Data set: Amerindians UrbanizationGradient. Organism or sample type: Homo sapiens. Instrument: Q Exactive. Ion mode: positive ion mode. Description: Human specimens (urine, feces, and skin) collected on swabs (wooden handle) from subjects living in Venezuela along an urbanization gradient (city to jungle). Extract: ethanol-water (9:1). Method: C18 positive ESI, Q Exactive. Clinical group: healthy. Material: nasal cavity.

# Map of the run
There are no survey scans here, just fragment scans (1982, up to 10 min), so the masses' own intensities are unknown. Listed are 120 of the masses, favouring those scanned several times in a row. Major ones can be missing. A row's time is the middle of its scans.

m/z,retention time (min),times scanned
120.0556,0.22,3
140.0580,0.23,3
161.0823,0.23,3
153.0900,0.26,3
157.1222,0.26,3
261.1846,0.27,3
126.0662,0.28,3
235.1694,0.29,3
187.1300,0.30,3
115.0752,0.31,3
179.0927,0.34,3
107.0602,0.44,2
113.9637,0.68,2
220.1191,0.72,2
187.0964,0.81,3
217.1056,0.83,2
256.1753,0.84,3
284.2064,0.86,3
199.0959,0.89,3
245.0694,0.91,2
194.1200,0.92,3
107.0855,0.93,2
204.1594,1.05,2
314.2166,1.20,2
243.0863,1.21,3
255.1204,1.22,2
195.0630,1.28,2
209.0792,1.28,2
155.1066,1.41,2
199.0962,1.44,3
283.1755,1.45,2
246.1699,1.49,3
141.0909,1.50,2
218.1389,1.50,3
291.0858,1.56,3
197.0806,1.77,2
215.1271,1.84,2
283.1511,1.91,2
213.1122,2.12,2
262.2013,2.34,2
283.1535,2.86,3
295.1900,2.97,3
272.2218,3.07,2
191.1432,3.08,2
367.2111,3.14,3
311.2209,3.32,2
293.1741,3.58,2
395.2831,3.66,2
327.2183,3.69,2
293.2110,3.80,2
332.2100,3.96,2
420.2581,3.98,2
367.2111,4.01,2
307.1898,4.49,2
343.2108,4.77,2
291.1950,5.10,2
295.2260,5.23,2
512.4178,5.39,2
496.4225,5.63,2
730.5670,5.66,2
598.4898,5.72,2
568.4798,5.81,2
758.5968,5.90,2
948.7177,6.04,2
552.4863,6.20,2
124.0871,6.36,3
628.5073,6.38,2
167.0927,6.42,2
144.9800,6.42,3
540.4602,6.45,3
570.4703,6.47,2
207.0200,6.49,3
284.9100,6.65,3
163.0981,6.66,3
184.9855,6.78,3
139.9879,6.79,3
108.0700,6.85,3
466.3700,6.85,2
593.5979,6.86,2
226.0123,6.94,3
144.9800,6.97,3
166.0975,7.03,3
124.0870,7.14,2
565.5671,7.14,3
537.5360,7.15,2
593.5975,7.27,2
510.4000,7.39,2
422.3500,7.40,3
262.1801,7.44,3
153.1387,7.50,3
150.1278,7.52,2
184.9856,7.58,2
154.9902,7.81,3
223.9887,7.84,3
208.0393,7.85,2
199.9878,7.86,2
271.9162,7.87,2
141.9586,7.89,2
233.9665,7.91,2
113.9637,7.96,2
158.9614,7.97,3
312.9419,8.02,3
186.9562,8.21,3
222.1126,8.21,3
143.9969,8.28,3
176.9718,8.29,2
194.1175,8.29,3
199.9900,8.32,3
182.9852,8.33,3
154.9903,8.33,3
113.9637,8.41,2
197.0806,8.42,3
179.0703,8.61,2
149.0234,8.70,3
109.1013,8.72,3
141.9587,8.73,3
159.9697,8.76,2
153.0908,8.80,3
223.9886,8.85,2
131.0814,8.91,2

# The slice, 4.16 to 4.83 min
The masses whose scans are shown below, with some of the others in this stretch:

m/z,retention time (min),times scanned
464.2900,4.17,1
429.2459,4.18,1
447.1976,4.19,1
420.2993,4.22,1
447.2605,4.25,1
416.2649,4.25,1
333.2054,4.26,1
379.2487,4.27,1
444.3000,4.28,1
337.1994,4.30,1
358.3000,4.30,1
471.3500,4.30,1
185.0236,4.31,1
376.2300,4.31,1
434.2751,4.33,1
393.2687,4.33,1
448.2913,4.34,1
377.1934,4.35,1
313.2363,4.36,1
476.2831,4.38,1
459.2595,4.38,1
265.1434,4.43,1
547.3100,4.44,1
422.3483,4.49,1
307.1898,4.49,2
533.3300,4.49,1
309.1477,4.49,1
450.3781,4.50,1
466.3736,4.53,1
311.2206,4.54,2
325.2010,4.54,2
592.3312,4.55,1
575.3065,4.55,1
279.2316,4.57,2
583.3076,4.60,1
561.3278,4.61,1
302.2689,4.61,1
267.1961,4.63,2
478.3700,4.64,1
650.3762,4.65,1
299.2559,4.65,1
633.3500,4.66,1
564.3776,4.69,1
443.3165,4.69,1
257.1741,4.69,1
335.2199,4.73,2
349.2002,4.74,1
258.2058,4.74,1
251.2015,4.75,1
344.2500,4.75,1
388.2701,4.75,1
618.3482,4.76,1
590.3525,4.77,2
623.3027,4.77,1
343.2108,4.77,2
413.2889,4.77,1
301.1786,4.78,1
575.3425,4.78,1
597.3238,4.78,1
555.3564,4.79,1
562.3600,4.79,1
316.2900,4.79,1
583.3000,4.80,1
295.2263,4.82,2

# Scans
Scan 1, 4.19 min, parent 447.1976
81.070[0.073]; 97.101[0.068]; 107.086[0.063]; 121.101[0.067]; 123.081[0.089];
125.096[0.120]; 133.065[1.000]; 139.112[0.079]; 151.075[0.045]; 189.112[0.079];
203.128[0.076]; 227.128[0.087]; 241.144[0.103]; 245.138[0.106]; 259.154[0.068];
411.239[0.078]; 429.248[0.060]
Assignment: Fragments with one fitting formula: 139.112 C9H15O+, 107.086 C8H11+, 97.101 C7H13+, 81.070 C6H9+.

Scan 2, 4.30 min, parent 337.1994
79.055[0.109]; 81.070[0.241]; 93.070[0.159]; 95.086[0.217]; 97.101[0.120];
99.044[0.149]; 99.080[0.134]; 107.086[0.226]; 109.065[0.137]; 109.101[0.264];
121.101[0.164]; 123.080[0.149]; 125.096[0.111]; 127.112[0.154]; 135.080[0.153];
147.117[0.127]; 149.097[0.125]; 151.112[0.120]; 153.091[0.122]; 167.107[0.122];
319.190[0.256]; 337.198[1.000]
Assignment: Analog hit: FA 18:3;O2 | [M+H-H2O]+ | delta +43.9898 | +CO2. Ion formula C19H29O5+. The link is tentative.
Peak assignments:
337.198 precursor
319.190 C19H27O4+ (loss of H2O)
167.107 C10H15O2+
153.091 C9H13O2+
151.112 C10H15O+
149.097 C10H13O+
147.117 C11H15+
135.080 C9H11O+
109.101 C8H13+
109.065 C7H9O+
107.086 C8H11+
99.044 C5H7O2+
97.101 C7H13+
95.086 C7H11+
93.070 C7H9+
81.070 C6H9+
79.055 C6H7+

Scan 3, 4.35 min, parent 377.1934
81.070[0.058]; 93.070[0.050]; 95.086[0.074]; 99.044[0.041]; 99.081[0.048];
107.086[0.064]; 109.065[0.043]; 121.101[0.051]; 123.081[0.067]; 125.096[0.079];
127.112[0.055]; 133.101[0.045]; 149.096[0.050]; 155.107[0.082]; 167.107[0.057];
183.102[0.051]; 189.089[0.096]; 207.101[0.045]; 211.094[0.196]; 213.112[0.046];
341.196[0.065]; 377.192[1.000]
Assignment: Composition C19H30NaO6+; not identified further. This ion alone may not settle the call. (p = 0.93).
Peak assignments:
377.192 precursor
341.196 C18H29O6+ (loss of CHNa)
213.112 C11H17O4+
211.094 C9H16NaO4+
189.089 C10H14NaO2+
183.102 C10H15O3+
167.107 C10H15O2+
155.107 C9H15O2+
149.096 C10H13O+
133.101 C10H13+
127.112 C8H15O+
109.065 C7H9O+
107.086 C8H11+
99.081 C6H11O+
99.044 C5H7O2+
95.086 C7H11+
93.070 C7H9+
81.070 C6H9+

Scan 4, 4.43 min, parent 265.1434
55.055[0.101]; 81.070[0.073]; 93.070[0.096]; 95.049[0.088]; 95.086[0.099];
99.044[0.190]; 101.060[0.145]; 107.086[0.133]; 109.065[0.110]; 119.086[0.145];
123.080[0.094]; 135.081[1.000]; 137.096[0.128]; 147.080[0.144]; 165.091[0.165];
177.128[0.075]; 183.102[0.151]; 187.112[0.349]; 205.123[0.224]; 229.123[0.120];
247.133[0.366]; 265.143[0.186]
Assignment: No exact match. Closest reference: Rupestonic acid, C=C(C(=O)O)C1CCC(C)C2CC(=O)C(C)=C2C1 ([M+H]+ 249.1485), shifted by +15.9949 (+O). Formula C15H20O4, [M+H]+. The formula is firmer than the structure.
Peak assignments:
265.143 precursor
247.133 C15H19O3+ (loss of H2O)
229.123 C15H17O2+ (loss of 2 H2O)
205.123 C13H17O2+ (loss of C2H4O2)
187.112 C13H15O+ (loss of C2H6O3)
177.128 C12H17O+ (loss of C3H4O3)
147.080 C10H11O+
135.081 C9H11O+
119.086 C9H11+
109.065 C7H9O+
107.086 C8H11+
99.044 C5H7O2+
95.086 C7H11+
95.049 C6H7O+
93.070 C7H9+
81.070 C6H9+
55.055 C4H7+

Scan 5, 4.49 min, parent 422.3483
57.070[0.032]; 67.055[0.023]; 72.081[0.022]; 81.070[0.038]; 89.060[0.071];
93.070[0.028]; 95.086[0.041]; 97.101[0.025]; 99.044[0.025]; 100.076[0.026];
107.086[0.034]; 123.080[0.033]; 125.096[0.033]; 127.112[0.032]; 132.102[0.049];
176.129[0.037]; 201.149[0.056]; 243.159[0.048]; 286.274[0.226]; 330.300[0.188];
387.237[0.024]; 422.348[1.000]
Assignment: Ion C22H48NO6+, likely [M]+ of C22H48NO6; structure open. (p = 0.77).
Peak assignments:
422.348 precursor
330.300 C19H40NO3+ (loss of C3H8O3)
286.274 C17H36NO2+
201.149 C11H21O3+
176.129 C8H18NO3+
132.102 C6H14NO2+
127.112 C8H15O+
107.086 C8H11+
100.076 C5H10NO+
99.044 C5H7O2+
97.101 C7H13+
95.086 C7H11+
93.070 C7H9+
81.070 C6H9+
72.081 C4H10N+
67.055 C5H7+
57.070 C4H9+
Structure candidates for C22H48NO6 [M]+, most likely first:
CCCCCCCCCCCC[N+](CCOCCO)(CC(O)CO)CC(O)CO (in silico), p=0.11
none of these, p=0.89

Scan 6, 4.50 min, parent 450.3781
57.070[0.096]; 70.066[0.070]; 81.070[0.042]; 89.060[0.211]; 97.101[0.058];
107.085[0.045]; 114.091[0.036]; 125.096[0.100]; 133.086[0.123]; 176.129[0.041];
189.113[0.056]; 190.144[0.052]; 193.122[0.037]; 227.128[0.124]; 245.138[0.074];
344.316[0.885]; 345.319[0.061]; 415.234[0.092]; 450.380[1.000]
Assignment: Best ion formula, uncertain: C24H52NO6+. (p = 0.67).
Peak assignments:
450.380 precursor
344.316 C20H42NO3+
245.138 C12H21O5+
227.128 C12H19O4+
193.122 C12H17O2+
190.144 C9H20NO3+
189.113 C9H17O4+
176.129 C8H18NO3+
114.091 C6H12NO+
107.085 C8H11+
97.101 C7H13+
81.070 C6H9+
70.066 C4H8N+
57.070 C4H9+
Structure candidates for C24H51NO6 [M+H]+, most likely first:
CCCCCCCCCCCCN(CCOCCOCCO)CCOCCOCCO, p=0.44
none of these, p=0.56

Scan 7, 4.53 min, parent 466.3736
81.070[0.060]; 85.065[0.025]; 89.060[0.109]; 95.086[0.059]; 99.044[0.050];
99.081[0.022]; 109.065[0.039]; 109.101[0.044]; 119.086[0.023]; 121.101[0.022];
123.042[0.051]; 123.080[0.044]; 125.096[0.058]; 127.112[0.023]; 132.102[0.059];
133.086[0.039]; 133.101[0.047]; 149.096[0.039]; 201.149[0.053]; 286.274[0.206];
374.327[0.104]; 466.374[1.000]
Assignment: Ion C24H52NO7+, likely [M]+ of C24H52NO7; structure open. This scan alone may not settle the call. (p = 0.76).
Peak assignments:
466.374 precursor
374.327 C21H44NO4+ (loss of C3H8O3)
286.274 C17H36NO2+
201.149 C11H21O3+
149.096 C10H13O+
133.101 C10H13+
132.102 C6H14NO2+
127.112 C8H15O+
119.086 C9H11+
109.101 C8H13+
109.065 C7H9O+
99.081 C6H11O+
99.044 C5H7O2+
95.086 C7H11+
85.065 C5H9O+
81.070 C6H9+

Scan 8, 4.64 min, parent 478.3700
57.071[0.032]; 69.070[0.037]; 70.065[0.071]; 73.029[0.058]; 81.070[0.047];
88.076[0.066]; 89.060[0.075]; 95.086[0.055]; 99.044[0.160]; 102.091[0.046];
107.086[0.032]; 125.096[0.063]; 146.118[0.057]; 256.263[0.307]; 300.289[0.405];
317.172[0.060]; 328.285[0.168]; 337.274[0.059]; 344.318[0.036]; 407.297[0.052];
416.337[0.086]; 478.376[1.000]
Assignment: Fragments with one fitting formula: 107.086 C8H11+, 102.091 C5H12NO+, 99.044 C5H7O2+, 95.086 C7H11+, 89.060 C4H9O2+, 88.076 C4H10NO+, 81.070 C6H9+, 73.029 C3H5O2+, 70.065 C4H8N+, 69.070 C5H9+, 57.071 C4H9+.

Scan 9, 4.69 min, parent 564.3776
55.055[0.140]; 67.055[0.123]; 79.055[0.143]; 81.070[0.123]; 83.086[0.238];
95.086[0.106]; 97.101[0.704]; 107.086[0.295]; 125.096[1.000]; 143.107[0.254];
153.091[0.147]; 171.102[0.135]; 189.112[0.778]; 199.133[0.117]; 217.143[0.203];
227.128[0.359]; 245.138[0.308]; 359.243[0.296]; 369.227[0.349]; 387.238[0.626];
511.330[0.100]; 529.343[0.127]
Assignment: Ion C28H54NO10+, likely [M+NH4]+ of C28H50O10; structure open. (p = 0.94).
Peak assignments:
387.238 C20H35O7+
359.243 C19H35O6+
245.138 C12H21O5+
227.128 C12H19O4+
217.143 C11H21O4+
199.133 C11H19O3+
189.112 C9H17O4+
171.102 C9H15O3+
153.091 C9H13O2+
143.107 C8H15O2+
107.086 C8H11+
97.101 C7H13+
95.086 C7H11+
83.086 C6H11+
81.070 C6H9+
79.055 C6H7+
67.055 C5H7+
55.055 C4H7+

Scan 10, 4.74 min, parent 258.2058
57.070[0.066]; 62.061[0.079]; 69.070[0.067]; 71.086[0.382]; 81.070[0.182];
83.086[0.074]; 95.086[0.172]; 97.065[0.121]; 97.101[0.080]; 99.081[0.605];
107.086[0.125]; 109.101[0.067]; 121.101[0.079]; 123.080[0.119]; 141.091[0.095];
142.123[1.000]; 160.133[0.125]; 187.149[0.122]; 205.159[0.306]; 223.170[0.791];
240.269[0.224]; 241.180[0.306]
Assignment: Composition C14H28NO3+; not identified further. (p = 1.00).
Peak assignments:
241.180 C14H25O3+ (loss of NH3)
223.170 C14H23O2+ (loss of H2O + NH3)
205.159 C14H21O+ (loss of 2 H2O + NH3)
187.149 C14H19+
160.133 C8H18NO2+ (loss of C6H10O)
141.091 C8H13O2+
109.101 C8H13+
107.086 C8H11+
99.081 C6H11O+
97.101 C7H13+
97.065 C6H9O+
95.086 C7H11+
83.086 C6H11+
81.070 C6H9+
71.086 C5H11+
69.070 C5H9+
57.070 C4H9+

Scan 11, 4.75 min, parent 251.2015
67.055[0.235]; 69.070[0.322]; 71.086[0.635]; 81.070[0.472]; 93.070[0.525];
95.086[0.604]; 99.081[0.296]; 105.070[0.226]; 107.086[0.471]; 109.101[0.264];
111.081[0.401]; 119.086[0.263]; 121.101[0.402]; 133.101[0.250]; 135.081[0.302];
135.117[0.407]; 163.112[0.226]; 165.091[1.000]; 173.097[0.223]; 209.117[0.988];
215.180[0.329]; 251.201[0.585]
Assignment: Ion C16H27O2+, likely [M+H]+ of C16H26O2; structure open. (p = 0.84).
Peak assignments:
251.201 precursor
215.180 C16H23+ (loss of 2 H2O)
165.091 C10H13O2+ (loss of C6H14)
163.112 C11H15O+ (loss of C5H12O)
135.117 C10H15+
135.081 C9H11O+
133.101 C10H13+
119.086 C9H11+
111.081 C7H11O+
109.101 C8H13+
107.086 C8H11+
105.070 C8H9+
99.081 C6H11O+
95.086 C7H11+
93.070 C7H9+
81.070 C6H9+
71.086 C5H11+
69.070 C5H9+
67.055 C5H7+

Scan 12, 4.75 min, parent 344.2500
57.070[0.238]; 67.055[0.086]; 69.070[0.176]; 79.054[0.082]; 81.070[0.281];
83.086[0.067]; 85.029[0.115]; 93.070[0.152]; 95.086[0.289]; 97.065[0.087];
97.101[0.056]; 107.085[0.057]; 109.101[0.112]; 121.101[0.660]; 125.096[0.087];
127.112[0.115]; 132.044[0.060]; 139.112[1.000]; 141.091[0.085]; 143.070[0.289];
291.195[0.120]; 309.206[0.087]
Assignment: Fragments with one fitting formula: 141.091 C8H13O2+, 139.112 C9H15O+, 109.101 C8H13+, 107.085 C8H11+, 97.101 C7H13+, 97.065 C6H9O+, 95.086 C7H11+, 93.070 C7H9+, 85.029 C4H5O2+, 83.086 C6H11+, 81.070 C6H9+, 79.054 C6H7+, 69.070 C5H9+, 67.055 C5H7+, 57.070 C4H9+.

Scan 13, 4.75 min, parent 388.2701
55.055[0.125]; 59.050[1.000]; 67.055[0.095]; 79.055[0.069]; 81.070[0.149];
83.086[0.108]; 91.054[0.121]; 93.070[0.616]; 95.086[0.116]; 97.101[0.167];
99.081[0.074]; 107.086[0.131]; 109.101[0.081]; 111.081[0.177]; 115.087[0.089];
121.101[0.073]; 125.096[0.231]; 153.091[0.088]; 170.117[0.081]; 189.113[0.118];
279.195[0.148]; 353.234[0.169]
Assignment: Ion C20H38NO6+, likely [M+NH4]+ of C20H34O6; structure open. (p = 0.84).
Peak assignments:
353.234 C20H33O5+ (loss of H2O + NH3)
279.195 C17H27O3+
189.113 C9H17O4+
170.117 C9H16NO2+
153.091 C9H13O2+
111.081 C7H11O+
109.101 C8H13+
107.086 C8H11+
99.081 C6H11O+
97.101 C7H13+
95.086 C7H11+
93.070 C7H9+
91.054 C7H7+
83.086 C6H11+
81.070 C6H9+
79.055 C6H7+
67.055 C5H7+
59.050 C3H7O+
55.055 C4H7+

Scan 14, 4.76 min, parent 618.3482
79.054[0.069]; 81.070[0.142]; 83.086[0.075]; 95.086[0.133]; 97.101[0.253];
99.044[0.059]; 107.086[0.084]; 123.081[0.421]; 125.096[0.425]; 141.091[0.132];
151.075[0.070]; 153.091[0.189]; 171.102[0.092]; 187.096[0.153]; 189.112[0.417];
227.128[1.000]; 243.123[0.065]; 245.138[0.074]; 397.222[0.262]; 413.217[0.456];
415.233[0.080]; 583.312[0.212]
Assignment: Composition C30H52NO12+; not identified further. This ion alone may not settle the call. (p = 0.90).
Peak assignments:
583.312 C30H47O11+ (loss of H2O + NH3)
415.233 C21H35O8+
413.217 C21H33O8+
397.222 C21H33O7+
245.138 C12H21O5+
243.123 C12H19O5+
227.128 C12H19O4+
189.112 C9H17O4+
187.096 C9H15O4+
171.102 C9H15O3+
153.091 C9H13O2+
151.075 C9H11O2+
141.091 C8H13O2+
107.086 C8H11+
99.044 C5H7O2+
97.101 C7H13+
95.086 C7H11+
83.086 C6H11+
81.070 C6H9+
79.054 C6H7+

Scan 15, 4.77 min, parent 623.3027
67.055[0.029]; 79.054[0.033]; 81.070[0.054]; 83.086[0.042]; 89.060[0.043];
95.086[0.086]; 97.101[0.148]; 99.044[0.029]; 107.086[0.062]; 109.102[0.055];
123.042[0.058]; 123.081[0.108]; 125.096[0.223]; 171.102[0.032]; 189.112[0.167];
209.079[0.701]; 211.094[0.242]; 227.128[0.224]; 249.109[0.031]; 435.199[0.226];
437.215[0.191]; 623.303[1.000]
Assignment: Best ion formula, uncertain: C30H48NaO12+. (p = 0.58).
Peak assignments:
623.303 precursor
437.215 C21H34NaO8+
435.199 C21H32NaO8+
249.109 C12H18NaO4+
227.128 C12H19O4+
211.094 C9H16NaO4+
209.079 C9H14NaO4+
189.112 C9H17O4+
171.102 C9H15O3+
123.042 C5H8NaO2+
109.102 C8H13+
107.086 C8H11+
99.044 C5H7O2+
97.101 C7H13+
95.086 C7H11+
89.060 C4H9O2+
83.086 C6H11+
81.070 C6H9+
79.054 C6H7+
67.055 C5H7+

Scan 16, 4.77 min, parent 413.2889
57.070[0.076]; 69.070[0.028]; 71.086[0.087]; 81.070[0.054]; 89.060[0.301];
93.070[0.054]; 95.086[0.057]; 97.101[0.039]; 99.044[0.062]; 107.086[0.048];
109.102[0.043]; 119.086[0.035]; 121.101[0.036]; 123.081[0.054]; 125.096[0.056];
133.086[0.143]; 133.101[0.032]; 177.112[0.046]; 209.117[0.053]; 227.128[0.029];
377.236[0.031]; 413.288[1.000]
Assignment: Best ion formula, uncertain: C23H41O6+. This ion alone may not settle the call. (p = 0.82).
Peak assignments:
413.288 precursor
227.128 C12H19O4+
209.117 C12H17O3+
133.101 C10H13+
119.086 C9H11+
109.102 C8H13+
107.086 C8H11+
99.044 C5H7O2+
97.101 C7H13+
95.086 C7H11+
93.070 C7H9+
81.070 C6H9+
71.086 C5H11+
69.070 C5H9+
57.070 C4H9+

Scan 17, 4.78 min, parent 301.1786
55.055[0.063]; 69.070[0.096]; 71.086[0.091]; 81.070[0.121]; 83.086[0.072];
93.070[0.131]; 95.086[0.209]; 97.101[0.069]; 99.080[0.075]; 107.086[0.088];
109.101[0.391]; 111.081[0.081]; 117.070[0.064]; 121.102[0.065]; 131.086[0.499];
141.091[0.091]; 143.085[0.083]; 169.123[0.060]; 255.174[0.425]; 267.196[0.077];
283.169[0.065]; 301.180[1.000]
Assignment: Tentatively Angustanoic acid G, CC(=O)c1ccc2c(c1)CCC1C(C)(C(=O)O)CCCC21C or a related isomer (C19H24O3, [M+H]+). (p = 0.50).
Peak assignments:
301.180 precursor
283.169 C19H23O2+ (loss of H2O)
255.174 C18H23O+ (loss of CH2O2)
169.123 C10H17O2+
143.085 C11H11+
141.091 C8H13O2+
131.086 C10H11+
117.070 C9H9+
111.081 C7H11O+
109.101 C8H13+
107.086 C8H11+
99.080 C6H11O+
97.101 C7H13+
95.086 C7H11+
93.070 C7H9+
83.086 C6H11+
81.070 C6H9+
71.086 C5H11+
69.070 C5H9+
55.055 C4H7+
Structure candidates for C19H24O3 [M+H]+, most likely first:
Angustanoic acid G, CC(=O)c1ccc2c(c1)CCC1C(C)(C(=O)O)CCCC21C, p=0.38
none of these, p=0.62

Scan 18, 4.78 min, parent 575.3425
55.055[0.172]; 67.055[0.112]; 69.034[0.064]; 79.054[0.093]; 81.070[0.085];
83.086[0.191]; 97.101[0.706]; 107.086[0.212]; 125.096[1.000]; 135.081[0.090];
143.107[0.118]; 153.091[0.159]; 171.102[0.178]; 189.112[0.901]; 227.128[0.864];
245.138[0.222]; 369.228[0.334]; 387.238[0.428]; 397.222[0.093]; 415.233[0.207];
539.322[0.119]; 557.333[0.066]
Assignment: Best ion formula, uncertain: C29H51O11+.
Peak assignments:
557.333 C29H49O10+ (loss of H2O)
539.322 C29H47O9+ (loss of 2 H2O)
415.233 C21H35O8+
397.222 C21H33O7+
387.238 C20H35O7+
369.228 C20H33O6+
245.138 C12H21O5+
227.128 C12H19O4+
189.112 C9H17O4+
171.102 C9H15O3+
153.091 C9H13O2+
143.107 C8H15O2+
135.081 C9H11O+
107.086 C8H11+
97.101 C7H13+
83.086 C6H11+
81.070 C6H9+
79.054 C6H7+
69.034 C4H5O+
67.055 C5H7+
55.055 C4H7+

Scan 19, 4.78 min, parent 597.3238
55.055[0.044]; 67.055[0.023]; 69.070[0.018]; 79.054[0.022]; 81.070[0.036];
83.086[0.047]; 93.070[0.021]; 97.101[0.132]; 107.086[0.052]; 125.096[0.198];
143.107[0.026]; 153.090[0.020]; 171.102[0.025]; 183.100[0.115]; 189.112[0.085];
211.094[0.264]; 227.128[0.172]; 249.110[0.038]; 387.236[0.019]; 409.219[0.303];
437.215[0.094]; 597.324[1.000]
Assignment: Best ion formula, uncertain: C29H50NaO11+.
Peak assignments:
597.324 precursor
437.215 C21H34NaO8+
409.219 C20H34NaO7+
387.236 C18H36NaO7+
249.110 C12H18NaO4+
227.128 C12H19O4+
211.094 C9H16NaO4+
189.112 C9H17O4+
183.100 C8H16NaO3+
171.102 C9H15O3+
153.090 C9H13O2+
143.107 C8H15O2+
107.086 C8H11+
97.101 C7H13+
93.070 C7H9+
83.086 C6H11+
81.070 C6H9+
79.054 C6H7+
69.070 C5H9+
67.055 C5H7+
55.055 C4H7+

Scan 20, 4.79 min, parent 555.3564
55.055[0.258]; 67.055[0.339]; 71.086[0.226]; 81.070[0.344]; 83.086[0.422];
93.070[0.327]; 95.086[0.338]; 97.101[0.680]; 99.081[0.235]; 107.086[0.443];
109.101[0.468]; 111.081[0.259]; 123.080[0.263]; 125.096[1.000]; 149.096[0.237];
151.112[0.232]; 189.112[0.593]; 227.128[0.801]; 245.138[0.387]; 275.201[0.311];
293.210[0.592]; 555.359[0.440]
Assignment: Fragments with one fitting formula: 151.112 C10H15O+, 111.081 C7H11O+, 109.101 C8H13+, 107.086 C8H11+, 99.081 C6H11O+, 97.101 C7H13+, 95.086 C7H11+, 93.070 C7H9+, 83.086 C6H11+, 81.070 C6H9+, 71.086 C5H11+, 67.055 C5H7+, 55.055 C4H7+.

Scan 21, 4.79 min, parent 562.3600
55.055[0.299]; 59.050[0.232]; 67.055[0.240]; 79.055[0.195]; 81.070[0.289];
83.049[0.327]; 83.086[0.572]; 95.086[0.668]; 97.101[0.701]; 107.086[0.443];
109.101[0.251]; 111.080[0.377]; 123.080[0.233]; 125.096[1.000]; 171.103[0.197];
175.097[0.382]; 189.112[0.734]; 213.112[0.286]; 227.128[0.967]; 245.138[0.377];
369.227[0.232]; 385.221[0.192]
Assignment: Candidate ion formulas, none certain: C28H52NO10+ 0.51. Top candidate: [M+NH4]+ of C28H48O10. Assuming C28H52NO10+: fragments: 385.221 C20H33O7+, 369.227 C20H33O6+, 245.138 C12H21O5+, 227.128 C12H19O4+, 213.112 C11H17O4+, 189.112 C9H17O4+, 175.097 C8H15O4+, 171.103 C9H15O3+, 111.080 C7H11O+, 109.101 C8H13+, 107.086 C8H11+, 97.101 C7H13+, 95.086 C7H11+, 83.086 C6H11+, 83.049 C5H7O+, 81.070 C6H9+, 79.055 C6H7+, 67.055 C5H7+, 59.050 C3H7O+, 55.055 C4H7+.

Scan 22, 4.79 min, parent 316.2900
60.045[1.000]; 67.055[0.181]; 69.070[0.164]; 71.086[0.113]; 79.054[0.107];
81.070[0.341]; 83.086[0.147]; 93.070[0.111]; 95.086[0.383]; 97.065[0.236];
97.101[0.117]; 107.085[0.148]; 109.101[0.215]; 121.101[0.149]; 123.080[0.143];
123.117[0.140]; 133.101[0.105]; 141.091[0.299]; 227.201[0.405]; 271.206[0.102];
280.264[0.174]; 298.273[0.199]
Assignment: Fragments with one fitting formula: 109.101 C8H13+, 107.085 C8H11+, 97.101 C7H13+, 97.065 C6H9O+, 95.086 C7H11+, 93.070 C7H9+, 83.086 C6H11+, 81.070 C6H9+, 79.054 C6H7+, 71.086 C5H11+, 69.070 C5H9+, 67.055 C5H7+, 60.045 C2H6NO+.

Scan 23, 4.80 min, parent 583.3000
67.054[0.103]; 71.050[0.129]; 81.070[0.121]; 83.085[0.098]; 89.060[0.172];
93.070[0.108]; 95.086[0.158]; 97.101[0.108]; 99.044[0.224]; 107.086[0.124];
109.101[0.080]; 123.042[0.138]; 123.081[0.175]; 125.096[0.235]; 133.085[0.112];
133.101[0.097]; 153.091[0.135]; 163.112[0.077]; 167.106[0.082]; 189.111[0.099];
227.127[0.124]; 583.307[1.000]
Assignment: Fragments with one fitting formula: 133.101 C10H13+, 109.101 C8H13+, 107.086 C8H11+, 97.101 C7H13+, 95.086 C7H11+, 93.070 C7H9+, 89.060 C4H9O2+, 83.085 C6H11+, 81.070 C6H9+, 71.050 C4H7O+, 67.054 C5H7+.

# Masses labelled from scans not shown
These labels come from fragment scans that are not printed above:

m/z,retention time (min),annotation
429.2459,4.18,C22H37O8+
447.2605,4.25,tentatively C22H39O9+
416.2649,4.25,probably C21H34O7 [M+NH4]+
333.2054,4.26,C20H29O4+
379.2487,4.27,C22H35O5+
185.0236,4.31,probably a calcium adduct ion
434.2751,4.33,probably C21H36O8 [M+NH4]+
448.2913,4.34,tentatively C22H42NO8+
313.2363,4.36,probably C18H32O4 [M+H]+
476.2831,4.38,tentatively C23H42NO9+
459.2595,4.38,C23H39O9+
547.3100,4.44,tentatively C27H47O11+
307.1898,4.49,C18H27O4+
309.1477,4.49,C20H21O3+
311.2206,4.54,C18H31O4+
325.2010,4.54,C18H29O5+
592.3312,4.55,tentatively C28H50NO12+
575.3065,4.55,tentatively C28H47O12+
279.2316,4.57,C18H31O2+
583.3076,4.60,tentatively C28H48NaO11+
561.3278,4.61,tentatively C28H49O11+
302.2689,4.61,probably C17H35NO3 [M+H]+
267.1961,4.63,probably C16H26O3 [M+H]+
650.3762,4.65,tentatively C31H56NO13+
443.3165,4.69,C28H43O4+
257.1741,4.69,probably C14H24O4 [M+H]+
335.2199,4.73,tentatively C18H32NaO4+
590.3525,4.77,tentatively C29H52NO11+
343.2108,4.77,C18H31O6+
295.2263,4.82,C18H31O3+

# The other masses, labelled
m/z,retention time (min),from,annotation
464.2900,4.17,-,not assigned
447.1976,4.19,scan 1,not assigned
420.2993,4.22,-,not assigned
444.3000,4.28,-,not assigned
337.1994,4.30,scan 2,C19H29O5+
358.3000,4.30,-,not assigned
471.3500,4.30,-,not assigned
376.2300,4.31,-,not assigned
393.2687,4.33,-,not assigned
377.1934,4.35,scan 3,probably C19H30NaO6+
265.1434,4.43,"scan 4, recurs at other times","probably C15H20O4 [M+H]+ (perhaps background, or a peak's tail)"
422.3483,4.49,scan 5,probably C22H48NO6 [M]+
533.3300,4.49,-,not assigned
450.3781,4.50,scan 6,tentatively C24H52NO6+
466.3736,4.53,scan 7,probably C24H52NO7 [M]+
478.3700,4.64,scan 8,not assigned
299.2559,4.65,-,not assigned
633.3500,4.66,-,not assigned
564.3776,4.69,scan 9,probably C28H50O10 [M+NH4]+
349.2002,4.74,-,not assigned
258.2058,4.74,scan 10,C14H28NO3+
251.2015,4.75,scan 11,probably C16H26O2 [M+H]+
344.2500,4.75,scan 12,not assigned
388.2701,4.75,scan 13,probably C20H34O6 [M+NH4]+
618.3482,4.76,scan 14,probably C30H52NO12+
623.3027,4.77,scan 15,tentatively C30H48NaO12+
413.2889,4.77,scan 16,tentatively C23H41O6+
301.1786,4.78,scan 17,"tentatively Angustanoic acid G or an isomer, C19H24O3 [M+H]+"
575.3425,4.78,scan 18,tentatively C29H51O11+
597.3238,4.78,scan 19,tentatively C29H50NaO11+
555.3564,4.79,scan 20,not assigned
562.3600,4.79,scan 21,not assigned
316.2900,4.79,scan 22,not assigned
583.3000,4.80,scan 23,not assigned